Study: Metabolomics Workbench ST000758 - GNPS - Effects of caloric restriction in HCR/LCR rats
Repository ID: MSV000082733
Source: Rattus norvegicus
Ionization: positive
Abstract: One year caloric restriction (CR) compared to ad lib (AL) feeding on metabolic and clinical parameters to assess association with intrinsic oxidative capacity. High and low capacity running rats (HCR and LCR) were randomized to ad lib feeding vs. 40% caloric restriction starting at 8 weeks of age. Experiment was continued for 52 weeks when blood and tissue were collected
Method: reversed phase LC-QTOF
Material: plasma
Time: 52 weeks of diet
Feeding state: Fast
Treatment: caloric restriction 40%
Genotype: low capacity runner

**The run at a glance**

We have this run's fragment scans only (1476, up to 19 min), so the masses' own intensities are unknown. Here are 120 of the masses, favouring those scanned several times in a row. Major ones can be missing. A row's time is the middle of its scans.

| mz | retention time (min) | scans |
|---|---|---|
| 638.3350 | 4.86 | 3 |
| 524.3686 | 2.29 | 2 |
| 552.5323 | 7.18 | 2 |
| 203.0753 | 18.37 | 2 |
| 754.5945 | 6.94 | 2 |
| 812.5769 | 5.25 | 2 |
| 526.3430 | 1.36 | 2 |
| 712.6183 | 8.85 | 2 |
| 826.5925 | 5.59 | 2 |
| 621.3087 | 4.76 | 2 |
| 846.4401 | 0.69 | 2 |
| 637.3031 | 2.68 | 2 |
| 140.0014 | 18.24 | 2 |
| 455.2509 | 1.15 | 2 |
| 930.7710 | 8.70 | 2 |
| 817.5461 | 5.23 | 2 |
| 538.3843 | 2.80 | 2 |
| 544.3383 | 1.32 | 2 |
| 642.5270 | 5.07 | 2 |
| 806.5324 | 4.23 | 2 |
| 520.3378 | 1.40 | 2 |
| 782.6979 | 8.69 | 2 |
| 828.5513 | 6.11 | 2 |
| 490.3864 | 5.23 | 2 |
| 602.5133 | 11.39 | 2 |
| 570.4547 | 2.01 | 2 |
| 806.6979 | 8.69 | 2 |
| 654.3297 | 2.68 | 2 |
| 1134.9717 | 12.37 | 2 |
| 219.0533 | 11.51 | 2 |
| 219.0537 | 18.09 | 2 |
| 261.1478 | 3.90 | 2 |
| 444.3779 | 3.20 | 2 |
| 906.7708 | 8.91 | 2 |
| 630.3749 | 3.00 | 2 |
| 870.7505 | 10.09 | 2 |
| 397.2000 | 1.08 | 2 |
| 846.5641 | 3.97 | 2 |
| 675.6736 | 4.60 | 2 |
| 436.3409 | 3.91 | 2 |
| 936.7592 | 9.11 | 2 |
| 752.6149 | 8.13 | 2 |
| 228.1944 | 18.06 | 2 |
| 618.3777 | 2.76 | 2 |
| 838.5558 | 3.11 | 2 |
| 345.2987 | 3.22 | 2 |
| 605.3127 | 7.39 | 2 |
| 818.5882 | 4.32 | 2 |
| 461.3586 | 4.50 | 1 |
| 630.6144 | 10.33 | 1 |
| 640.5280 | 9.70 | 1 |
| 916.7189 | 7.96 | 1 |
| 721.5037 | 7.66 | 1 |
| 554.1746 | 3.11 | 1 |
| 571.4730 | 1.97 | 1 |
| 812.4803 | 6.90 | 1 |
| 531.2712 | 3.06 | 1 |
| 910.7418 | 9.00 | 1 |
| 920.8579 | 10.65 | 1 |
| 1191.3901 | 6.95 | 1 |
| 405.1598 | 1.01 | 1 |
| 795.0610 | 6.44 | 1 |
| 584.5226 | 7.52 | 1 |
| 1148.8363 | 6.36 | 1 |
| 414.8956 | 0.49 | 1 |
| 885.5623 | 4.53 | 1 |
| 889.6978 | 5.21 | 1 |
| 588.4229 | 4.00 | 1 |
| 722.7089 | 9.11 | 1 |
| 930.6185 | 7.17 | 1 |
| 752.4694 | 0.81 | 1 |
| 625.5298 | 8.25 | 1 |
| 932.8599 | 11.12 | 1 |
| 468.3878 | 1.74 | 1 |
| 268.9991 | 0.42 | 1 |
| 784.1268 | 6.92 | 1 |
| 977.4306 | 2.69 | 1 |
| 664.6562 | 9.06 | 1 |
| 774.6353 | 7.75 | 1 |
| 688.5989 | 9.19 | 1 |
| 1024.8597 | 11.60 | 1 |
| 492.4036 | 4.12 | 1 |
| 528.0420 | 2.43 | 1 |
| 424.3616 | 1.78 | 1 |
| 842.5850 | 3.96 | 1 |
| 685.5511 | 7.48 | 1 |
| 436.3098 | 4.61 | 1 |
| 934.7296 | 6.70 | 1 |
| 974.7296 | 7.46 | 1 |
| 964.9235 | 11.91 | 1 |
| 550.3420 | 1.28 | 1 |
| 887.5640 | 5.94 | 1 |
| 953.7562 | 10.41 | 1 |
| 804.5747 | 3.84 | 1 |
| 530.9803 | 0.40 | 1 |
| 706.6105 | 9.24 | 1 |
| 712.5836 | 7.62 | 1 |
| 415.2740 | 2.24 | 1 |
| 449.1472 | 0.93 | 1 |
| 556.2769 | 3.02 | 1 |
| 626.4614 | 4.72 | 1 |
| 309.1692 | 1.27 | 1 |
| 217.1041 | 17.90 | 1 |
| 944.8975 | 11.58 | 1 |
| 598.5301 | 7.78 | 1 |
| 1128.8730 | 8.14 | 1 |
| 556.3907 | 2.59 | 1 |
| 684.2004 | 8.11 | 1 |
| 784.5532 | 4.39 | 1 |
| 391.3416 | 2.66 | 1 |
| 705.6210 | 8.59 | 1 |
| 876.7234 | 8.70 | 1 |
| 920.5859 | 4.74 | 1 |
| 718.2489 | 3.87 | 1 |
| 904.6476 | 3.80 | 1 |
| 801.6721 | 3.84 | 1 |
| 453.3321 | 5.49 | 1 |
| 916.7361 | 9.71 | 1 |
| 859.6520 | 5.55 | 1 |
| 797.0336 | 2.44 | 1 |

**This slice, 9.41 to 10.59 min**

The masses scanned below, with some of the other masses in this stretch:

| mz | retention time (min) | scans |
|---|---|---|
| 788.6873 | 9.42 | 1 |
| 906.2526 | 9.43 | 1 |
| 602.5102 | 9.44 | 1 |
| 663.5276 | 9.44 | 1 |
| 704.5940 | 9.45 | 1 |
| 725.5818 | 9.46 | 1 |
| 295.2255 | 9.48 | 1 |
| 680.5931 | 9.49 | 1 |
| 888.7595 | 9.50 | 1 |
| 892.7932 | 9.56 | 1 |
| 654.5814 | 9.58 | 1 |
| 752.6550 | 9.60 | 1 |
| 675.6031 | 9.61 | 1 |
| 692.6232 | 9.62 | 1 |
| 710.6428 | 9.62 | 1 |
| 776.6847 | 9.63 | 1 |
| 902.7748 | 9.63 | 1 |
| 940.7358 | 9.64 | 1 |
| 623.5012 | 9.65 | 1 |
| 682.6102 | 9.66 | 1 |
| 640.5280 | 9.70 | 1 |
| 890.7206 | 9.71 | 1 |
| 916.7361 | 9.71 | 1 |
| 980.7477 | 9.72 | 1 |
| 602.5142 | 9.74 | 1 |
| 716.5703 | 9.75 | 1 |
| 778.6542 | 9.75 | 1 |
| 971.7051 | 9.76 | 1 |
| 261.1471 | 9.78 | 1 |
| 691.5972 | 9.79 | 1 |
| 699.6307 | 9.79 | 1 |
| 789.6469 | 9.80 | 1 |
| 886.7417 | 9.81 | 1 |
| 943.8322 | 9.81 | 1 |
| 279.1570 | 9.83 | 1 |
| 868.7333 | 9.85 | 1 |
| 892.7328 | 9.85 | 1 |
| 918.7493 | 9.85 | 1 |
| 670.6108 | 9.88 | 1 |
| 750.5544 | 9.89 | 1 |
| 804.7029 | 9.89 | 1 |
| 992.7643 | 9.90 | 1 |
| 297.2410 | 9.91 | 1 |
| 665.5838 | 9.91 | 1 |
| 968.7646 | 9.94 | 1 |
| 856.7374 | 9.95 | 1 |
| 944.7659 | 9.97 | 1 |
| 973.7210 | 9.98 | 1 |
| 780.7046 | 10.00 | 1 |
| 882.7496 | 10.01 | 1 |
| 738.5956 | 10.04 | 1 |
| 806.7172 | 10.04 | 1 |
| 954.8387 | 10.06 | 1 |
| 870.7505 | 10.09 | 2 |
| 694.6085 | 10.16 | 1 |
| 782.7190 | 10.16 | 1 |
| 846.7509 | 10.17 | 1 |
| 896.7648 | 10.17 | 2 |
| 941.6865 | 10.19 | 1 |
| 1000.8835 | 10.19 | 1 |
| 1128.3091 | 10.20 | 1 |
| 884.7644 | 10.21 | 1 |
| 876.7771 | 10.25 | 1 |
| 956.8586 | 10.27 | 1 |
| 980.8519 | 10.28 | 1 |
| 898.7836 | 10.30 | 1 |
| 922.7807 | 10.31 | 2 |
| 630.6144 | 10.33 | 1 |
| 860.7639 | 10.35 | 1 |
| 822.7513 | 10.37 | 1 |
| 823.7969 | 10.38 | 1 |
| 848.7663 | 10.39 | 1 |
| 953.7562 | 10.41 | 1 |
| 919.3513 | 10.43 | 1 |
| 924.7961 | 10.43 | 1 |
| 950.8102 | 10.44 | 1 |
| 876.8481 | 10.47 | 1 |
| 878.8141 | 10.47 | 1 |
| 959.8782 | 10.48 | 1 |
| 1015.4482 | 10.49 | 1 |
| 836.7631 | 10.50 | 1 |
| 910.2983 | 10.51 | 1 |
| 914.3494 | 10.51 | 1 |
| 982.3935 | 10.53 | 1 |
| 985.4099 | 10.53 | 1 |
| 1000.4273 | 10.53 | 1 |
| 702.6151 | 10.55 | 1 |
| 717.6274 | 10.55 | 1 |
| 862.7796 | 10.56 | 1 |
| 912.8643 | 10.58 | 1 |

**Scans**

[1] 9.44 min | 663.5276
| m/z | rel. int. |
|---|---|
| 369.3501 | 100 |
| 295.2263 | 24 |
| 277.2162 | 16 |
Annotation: Tentative formulas, best first: C39H71N2O6+, score 0.14.

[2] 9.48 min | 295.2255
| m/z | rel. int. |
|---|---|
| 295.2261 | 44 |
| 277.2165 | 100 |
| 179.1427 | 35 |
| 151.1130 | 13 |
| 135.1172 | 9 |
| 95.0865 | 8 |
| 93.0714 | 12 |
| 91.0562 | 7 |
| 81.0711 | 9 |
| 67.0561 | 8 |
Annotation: Assigned product ions: 277.2165 C18H29O2+, 179.1427 C12H19O+, 135.1172 C10H15+. The ion is C18H31O3+. (p = 1.00)

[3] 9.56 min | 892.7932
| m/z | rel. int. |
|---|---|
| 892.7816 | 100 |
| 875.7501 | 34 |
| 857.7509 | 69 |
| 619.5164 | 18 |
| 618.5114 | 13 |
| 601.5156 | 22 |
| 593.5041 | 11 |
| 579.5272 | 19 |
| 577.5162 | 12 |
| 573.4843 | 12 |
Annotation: The ion is C55H106NO7+.

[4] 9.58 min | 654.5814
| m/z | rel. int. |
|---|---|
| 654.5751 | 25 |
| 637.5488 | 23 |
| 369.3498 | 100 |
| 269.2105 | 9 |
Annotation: Assigned ions: 369.3498 C27H45+, 269.2105 C16H29O3+. C43H76NO3+; most likely C43H72O3 as [M+NH4]+. No structure assigned. (p = 0.98)

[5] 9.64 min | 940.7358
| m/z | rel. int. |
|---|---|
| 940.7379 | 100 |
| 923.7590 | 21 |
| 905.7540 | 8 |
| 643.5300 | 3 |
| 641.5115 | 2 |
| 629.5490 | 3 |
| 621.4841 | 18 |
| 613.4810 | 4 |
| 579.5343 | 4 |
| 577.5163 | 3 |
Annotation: Assigned ions: 621.4841 C41H65O4+, 579.5343 C37H71O4+. Lipid: TG 58:12 (C61H94O6, [M+NH4]+).

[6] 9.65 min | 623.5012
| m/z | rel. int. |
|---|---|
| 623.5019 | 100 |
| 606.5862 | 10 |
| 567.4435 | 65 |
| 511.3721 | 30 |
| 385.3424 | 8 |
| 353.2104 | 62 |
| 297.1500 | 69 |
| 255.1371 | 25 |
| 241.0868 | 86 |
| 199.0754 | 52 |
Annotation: Assigned product ions: 567.4435 C37H59O4+, 297.1500 C19H21O3+, 241.0868 C15H13O3+. The ion is C41H67O4+. (p = 0.93)

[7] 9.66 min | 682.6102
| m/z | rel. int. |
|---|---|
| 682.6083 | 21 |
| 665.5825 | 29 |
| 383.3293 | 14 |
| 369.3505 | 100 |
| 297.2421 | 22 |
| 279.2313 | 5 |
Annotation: Peaks explained: 665.5825 C45H77O3+, 369.3505 C27H45+, 297.2421 C18H33O3+. Lipid CE 18:2;O (C45H76O3, [M+NH4]+); chains and positions are not fixed. (p = 0.97)

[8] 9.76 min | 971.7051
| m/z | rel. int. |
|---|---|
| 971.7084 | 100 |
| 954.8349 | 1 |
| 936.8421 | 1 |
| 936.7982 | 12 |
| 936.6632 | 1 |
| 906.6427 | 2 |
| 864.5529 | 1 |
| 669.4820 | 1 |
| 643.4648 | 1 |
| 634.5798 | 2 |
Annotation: The ion is C63H96NaO6+. Another ion of the same compound would help confirm this.

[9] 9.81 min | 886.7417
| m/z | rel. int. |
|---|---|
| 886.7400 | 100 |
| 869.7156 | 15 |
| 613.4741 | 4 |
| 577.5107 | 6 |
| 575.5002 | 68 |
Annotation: Neutral losses: NH3 to 869.7156.

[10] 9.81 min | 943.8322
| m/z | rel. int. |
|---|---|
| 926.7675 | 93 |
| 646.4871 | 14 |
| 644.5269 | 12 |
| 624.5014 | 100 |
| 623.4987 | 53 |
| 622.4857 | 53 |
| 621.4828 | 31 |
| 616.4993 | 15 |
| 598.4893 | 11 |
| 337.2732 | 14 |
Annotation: Ion formula probably C59H111N2O6+. Another ion of the same compound would help confirm this.

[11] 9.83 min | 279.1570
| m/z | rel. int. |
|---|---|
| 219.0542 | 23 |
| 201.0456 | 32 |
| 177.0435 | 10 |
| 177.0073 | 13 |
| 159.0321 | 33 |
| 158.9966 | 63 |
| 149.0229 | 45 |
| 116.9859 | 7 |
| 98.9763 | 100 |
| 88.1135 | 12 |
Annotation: Reads as calcium adduct ion (CaC10H27N2O4+). (p = 0.73)

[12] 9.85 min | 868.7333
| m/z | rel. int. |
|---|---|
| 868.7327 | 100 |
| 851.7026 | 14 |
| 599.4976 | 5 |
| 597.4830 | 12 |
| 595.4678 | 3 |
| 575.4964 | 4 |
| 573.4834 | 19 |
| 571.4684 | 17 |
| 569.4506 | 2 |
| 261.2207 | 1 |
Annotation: Fragment formulas: 597.4830 C39H65O4+, 573.4834 C37H65O4+, 571.4684 C37H63O4+. The ion is C55H98NO6+. (p = 1.00)

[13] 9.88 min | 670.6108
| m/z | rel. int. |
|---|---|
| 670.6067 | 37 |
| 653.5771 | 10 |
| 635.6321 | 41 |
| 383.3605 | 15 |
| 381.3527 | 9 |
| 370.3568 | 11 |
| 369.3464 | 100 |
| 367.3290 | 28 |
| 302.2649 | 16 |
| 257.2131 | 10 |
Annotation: Ion formula probably C44H80NO3+. Much of the strong signal is not assigned to this ion.

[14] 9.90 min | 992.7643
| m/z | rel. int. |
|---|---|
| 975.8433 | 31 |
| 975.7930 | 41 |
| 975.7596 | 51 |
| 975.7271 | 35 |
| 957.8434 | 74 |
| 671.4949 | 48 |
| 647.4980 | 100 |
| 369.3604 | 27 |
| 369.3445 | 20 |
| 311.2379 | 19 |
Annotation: Fragments: 647.4980 C43H67O4+, 311.2379 C22H31O+. Ion formula probably C65H102NO6+. (p = 0.85) Class: Glycerolipids.

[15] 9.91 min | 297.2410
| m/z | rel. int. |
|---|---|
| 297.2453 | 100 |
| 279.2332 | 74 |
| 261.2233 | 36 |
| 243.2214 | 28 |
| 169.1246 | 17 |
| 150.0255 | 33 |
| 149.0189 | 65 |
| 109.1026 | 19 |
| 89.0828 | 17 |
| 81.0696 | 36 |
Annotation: Neutral losses: H2O to 279.2332. Small ions: 81.0696 C6H9+.

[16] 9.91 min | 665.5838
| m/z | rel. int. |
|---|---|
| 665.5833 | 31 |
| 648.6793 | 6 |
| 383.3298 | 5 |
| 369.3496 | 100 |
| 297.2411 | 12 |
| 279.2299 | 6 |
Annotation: Assigned product ions: 383.3298 C27H43O+, 369.3496 C27H45+, 297.2411 C18H33O3+, 279.2299 C18H31O2+. Lipid CE 18:2;O (C45H76O3, [M+H]+); chains and positions are not fixed. (p = 0.95)

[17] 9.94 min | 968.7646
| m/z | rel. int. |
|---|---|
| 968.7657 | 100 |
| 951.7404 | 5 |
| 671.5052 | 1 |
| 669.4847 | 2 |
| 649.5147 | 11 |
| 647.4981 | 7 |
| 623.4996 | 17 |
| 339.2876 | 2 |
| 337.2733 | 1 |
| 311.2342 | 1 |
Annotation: Fragments: 649.5147 C43H69O4+, 647.4981 C43H67O4+, 623.4996 C41H67O4+. Level 3: TG 60:12 | C63H98O6 | [M+NH4]+.

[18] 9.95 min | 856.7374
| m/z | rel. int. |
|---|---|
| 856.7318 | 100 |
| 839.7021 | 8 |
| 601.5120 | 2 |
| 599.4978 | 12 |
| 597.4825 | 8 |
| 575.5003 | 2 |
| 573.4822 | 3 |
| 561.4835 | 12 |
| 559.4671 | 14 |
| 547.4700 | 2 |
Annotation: Assigned ions: 575.5003 C37H67O4+, 561.4835 C36H65O4+. The ion is C54H98NO6+.

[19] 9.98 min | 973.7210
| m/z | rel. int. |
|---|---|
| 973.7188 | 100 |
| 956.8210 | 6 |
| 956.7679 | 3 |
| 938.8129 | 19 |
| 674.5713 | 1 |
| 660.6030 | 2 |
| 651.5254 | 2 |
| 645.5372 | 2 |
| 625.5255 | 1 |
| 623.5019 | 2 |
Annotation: Comes out with scan 17, and together they fit one molecule, C63H98O6, as [M+NH4]+ there and [M+Na]+ here. So this ion is probably C63H98NaO6+.

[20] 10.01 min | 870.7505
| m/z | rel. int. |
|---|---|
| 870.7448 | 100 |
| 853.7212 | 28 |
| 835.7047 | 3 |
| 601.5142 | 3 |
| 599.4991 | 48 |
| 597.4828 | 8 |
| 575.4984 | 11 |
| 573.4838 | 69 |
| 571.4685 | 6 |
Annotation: Peaks explained: 599.4991 C39H67O4+, 573.4838 C37H65O4+. Lipid: TG 52:5 (C55H96O6, [M+NH4]+).

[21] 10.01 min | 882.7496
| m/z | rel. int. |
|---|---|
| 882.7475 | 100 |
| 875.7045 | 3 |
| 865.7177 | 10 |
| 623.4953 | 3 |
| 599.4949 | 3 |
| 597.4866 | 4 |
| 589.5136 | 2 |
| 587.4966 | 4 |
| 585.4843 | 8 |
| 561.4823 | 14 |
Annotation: Assigned ions: 597.4866 C39H65O4+, 585.4843 C38H65O4+. The ion is C56H100NO6+.

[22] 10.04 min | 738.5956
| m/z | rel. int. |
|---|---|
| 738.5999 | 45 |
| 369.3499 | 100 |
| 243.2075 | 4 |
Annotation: [M+NH4]+ of C47H76O5; a weak lead is CCCCCC(O)C=CC1C(O)CC(=O)C1CC=CCCCC(=O)OC1CCC2(C)C(=CCC3C2CCC2(C)C(C(C)CCCC(C)C)CCC32)C1 or something close to it. (p = 0.51).
Possible structures for C47H76O5 [M+NH4]+ (probability): CCCCCC(O)C=CC1C(O)CC(=O)C1CC=CCCCC(=O)OC1CCC2(C)C(=CCC3C2CCC2(C)C(C(C)CCCC(C)C)CCC32)C1 0.30; other 0.70

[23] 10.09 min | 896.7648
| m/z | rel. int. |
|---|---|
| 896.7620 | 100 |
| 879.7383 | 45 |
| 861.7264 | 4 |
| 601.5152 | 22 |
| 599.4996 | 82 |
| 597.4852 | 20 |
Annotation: Assigned ions: 879.7383 C57H99O6+, 861.7264 C57H97O5+, 601.5152 C39H69O4+, 599.4996 C39H67O4+, 597.4852 C39H65O4+. Level 3: TG 54:6 | C57H98O6 | [M+NH4]+.

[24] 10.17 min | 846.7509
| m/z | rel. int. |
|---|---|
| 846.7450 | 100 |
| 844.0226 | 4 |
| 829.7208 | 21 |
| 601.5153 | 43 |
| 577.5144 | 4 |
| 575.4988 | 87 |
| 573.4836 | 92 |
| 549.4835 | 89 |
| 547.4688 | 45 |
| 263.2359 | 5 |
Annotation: Assigned product ions: 601.5153 C39H69O4+, 575.4988 C37H67O4+, 573.4836 C37H65O4+, 549.4835 C35H65O4+, 547.4688 C35H63O4+, 263.2359 C18H31O+. The ion is best explained as C53H100NO6+.

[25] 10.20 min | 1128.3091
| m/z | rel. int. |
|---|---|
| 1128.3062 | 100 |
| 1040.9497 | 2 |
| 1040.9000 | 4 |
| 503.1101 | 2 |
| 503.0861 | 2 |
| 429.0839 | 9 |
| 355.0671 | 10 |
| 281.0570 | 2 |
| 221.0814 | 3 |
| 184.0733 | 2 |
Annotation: Likely siloxane background ion. A better scan would help confirm this. (p = 0.93)

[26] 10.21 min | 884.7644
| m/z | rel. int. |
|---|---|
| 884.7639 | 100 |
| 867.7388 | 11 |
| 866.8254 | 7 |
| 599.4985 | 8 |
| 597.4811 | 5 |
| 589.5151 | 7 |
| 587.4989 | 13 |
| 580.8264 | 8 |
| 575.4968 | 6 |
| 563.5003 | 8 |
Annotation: Assigned product ions: 867.7388 C56H99O6+, 599.4985 C39H67O4+, 589.5151 C38H69O4+, 587.4989 C38H67O4+, 563.5003 C36H67O4+. Level 3: TG 53:5 | C56H98O6 | [M+NH4]+.

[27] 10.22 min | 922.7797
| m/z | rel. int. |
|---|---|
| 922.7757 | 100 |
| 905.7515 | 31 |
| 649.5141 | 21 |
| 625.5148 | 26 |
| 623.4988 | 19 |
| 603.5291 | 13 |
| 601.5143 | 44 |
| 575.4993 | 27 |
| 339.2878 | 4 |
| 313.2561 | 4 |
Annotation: Fragment formulas: 649.5141 C43H69O4+, 625.5148 C41H69O4+, 623.4988 C41H67O4+, 601.5143 C39H69O4+, 575.4993 C37H67O4+, 339.2878 C21H39O3+. Formula only (level 4): ion C59H104NO6+; adduct uncertain.

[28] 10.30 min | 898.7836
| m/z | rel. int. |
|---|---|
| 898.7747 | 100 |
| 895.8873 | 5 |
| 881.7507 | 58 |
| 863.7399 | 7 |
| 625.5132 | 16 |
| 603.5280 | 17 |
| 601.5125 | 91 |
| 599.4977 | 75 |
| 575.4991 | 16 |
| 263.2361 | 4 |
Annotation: Assigned product ions: 575.4991 C37H67O4+, 263.2361 C18H31O+. Level 4: C57H104NO6+.

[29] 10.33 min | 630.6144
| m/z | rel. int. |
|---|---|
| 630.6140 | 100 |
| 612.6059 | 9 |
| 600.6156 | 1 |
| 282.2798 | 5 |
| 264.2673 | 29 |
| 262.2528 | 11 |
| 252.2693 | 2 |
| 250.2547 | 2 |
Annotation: Fragment formulas: 612.6059 C42H78NO+, 282.2798 C18H36NO+, 264.2673 C18H34N+, 262.2528 C18H32N+, 252.2693 C17H34N+, 250.2547 C17H32N+. Level 3: Cer 42:2;O2 | C42H81NO3 | [M+H-H2O]+.

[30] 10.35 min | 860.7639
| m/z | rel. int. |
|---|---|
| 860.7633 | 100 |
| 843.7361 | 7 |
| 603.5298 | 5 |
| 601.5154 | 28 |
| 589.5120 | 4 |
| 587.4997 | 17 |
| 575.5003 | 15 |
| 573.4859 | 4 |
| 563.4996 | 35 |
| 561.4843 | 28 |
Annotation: Assigned product ions: 601.5154 C39H69O4+, 587.4997 C38H67O4+, 563.4996 C36H67O4+, 561.4843 C36H65O4+. The ion is C54H102NO6+. (p = 1.00) Class: Glycerolipids.

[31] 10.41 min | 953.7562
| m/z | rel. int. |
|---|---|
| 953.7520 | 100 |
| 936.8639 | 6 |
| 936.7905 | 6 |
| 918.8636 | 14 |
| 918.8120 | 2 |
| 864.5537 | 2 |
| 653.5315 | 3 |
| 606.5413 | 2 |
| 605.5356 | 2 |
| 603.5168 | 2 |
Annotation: Fragments: 653.5315 C46H69O2+, 603.5168 C42H67O2+. Ion formula probably C63H101O6+.

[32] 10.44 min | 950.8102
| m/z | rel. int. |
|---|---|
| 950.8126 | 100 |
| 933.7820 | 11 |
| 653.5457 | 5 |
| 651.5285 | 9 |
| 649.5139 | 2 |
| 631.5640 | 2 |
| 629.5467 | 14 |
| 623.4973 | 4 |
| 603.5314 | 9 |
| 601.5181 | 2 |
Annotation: Peaks explained: 653.5457 C43H73O4+, 649.5139 C43H69O4+, 631.5640 C41H75O4+, 629.5467 C41H73O4+, 603.5314 C39H71O4+, 601.5181 C39H69O4+. The ion is C61H108NO6+. (p = 1.00) Class: Glycerolipids.

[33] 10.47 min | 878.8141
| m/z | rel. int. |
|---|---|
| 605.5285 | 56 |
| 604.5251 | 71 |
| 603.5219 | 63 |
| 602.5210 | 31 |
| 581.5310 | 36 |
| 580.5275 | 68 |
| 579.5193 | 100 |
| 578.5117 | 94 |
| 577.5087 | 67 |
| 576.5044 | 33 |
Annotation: Ion formula probably C55H108NO6+. This spectrum alone may not be enough to confirm it. (p = 0.66)

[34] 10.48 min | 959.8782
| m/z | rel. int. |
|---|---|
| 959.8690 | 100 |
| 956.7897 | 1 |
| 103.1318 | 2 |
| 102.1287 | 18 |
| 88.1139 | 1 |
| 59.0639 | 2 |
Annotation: Ion formula probably C61H116NO6+. The selected precursor is its M+1 isotope peak. (p = 0.72)

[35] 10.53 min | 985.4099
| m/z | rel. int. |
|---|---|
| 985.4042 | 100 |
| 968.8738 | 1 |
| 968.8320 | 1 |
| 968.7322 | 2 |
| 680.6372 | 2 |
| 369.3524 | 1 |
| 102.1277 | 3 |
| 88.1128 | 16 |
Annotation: Small ions: 102.1277 C6H16N+, 88.1128 C5H14N+.

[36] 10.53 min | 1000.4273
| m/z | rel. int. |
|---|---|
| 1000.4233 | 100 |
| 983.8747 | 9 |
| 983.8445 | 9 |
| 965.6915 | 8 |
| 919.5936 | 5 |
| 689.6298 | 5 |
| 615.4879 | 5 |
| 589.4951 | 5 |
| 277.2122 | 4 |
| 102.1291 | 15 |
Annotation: No annotation.

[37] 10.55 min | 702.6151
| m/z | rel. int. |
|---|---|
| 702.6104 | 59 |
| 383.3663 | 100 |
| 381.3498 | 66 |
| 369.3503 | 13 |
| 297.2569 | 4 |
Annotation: Tentative formulas, best first: C48H80NO2+, score 0.86. Assuming C48H80NO2+: fragment formulas: 383.3663 C28H47+, 381.3498 C28H45+, 369.3503 C27H45+, 297.2569 C22H33+.

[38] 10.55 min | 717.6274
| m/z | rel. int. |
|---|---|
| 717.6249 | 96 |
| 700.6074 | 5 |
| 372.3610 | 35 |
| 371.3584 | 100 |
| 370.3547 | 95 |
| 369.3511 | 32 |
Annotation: Ion formula probably C48H81N2O2+. Another ion of the same compound would help confirm this. (p = 0.53)

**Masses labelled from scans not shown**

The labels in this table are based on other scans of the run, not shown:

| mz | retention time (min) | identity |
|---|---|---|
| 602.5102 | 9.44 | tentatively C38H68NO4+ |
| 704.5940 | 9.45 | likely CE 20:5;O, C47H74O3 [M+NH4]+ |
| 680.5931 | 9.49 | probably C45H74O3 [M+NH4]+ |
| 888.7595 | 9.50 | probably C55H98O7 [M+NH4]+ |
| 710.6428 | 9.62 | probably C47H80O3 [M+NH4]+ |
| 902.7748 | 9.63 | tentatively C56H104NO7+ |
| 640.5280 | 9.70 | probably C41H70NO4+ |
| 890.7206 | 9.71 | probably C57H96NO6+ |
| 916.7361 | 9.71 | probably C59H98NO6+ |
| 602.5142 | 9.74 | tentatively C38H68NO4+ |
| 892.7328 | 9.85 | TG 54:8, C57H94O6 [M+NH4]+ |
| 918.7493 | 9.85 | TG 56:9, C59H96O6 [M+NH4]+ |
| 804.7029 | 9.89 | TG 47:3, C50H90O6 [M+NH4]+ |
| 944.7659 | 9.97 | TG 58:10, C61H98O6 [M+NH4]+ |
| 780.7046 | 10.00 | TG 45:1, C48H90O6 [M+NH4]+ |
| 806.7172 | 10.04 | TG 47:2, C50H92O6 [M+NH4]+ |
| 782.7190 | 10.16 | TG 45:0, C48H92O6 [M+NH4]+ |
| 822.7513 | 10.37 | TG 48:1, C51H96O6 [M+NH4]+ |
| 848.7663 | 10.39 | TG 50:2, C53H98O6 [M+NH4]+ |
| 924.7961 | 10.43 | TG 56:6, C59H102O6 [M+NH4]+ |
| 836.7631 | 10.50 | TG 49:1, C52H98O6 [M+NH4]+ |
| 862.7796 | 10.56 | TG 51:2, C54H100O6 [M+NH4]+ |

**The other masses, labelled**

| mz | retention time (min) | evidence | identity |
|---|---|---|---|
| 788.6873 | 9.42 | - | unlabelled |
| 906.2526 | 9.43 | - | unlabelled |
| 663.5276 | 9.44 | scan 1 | unlabelled |
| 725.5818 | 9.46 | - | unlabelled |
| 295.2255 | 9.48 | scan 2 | C18H31O3+ |
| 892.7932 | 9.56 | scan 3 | probably C55H106NO7+ |
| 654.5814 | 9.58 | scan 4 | probably C43H72O3 [M+NH4]+ |
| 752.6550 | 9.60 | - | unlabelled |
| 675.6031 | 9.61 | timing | probably [M+H-H2O]+ of the molecule that gives 710.6428 (C47H80O3) |
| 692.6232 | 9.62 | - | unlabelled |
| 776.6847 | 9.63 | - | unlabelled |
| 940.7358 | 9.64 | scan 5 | TG 58:12, C61H94O6 [M+NH4]+ |
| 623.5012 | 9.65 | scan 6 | C41H67O4+ |
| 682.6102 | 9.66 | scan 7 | CE 18:2;O, C45H76O3 [M+NH4]+ |
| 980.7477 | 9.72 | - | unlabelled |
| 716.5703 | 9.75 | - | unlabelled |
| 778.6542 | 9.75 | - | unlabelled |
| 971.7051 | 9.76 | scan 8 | probably C63H96NaO6+ |
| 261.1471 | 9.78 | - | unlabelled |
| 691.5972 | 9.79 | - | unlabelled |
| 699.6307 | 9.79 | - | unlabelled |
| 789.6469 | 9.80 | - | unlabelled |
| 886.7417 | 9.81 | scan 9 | unlabelled |
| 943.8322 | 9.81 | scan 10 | tentatively C59H111N2O6+ |
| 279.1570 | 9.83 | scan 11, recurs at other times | probably a calcium adduct ion (perhaps background, or a peak's tail) |
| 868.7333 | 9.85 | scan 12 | C55H98NO6+ |
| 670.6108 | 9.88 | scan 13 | tentatively C44H80NO3+ (the spectrum may be mixed) |
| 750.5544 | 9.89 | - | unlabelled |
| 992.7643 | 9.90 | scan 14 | tentatively C65H102NO6+ |
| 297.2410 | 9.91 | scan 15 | unlabelled |
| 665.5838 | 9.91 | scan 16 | CE 18:2;O, C45H76O3 [M+H]+ |
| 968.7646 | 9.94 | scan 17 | TG 60:12, C63H98O6 [M+NH4]+ |
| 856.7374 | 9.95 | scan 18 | probably C54H98NO6+ |
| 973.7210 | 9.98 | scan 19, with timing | probably [M+Na]+ of the molecule that gives 968.7646 (TG 60:12) |
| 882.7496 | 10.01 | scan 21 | probably C56H100NO6+ |
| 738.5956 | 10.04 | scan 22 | tentatively CCCCCC(O)C=CC1C(O)CC(=O)C1CC=CCCCC(=O)OC1CCC2(C)C(=CCC3C2CCC2(C)C(C(C)CCCC(C)C)CCC32)C1 or an isomer, C47H76O5 [M+NH4]+ |
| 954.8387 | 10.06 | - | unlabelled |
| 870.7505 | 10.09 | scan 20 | TG 52:5, C55H96O6 [M+NH4]+ |
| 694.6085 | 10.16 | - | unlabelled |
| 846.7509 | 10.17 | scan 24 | C53H100NO6+ |
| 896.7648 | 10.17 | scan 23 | TG 54:6, C57H98O6 [M+NH4]+ |
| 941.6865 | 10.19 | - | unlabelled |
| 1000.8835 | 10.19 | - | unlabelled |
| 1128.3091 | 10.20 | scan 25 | probably a siloxane background ion |
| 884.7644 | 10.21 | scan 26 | TG 53:5, C56H98O6 [M+NH4]+ |
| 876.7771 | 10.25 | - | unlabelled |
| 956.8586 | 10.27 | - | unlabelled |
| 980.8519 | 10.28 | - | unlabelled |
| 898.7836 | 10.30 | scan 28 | C57H104NO6+ |
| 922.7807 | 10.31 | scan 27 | C59H104NO6+ |
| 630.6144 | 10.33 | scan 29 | Cer 42:2;O2, C42H81NO3 [M+H-H2O]+ |
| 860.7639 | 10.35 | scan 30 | C54H102NO6+ |
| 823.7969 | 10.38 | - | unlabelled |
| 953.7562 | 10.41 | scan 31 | tentatively C63H101O6+ |
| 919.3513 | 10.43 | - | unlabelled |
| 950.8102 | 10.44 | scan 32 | C61H108NO6+ |
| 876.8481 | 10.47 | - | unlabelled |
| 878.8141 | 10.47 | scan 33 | tentatively C55H108NO6+ |
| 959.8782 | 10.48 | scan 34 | perhaps an isotope peak of C61H116NO6+ |
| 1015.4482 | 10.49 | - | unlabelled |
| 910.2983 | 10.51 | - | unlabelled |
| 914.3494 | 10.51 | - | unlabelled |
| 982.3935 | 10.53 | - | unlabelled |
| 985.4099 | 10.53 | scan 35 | unlabelled |
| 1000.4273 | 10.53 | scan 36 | unlabelled |
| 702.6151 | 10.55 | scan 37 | unlabelled |
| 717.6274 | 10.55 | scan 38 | tentatively C48H81N2O2+ |
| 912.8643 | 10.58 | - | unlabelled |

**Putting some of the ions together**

- At 9.62 min, 2 masses probably come from one molecule, C47H80O3: 710.6428 [M+NH4]+ and 675.6031 [M+H-H2O]+.
- At 9.94 min, 2 masses probably come from one molecule, TG 60:12 (C63H98O6): 968.7646 [M+NH4]+ and 973.7210 [M+Na]+.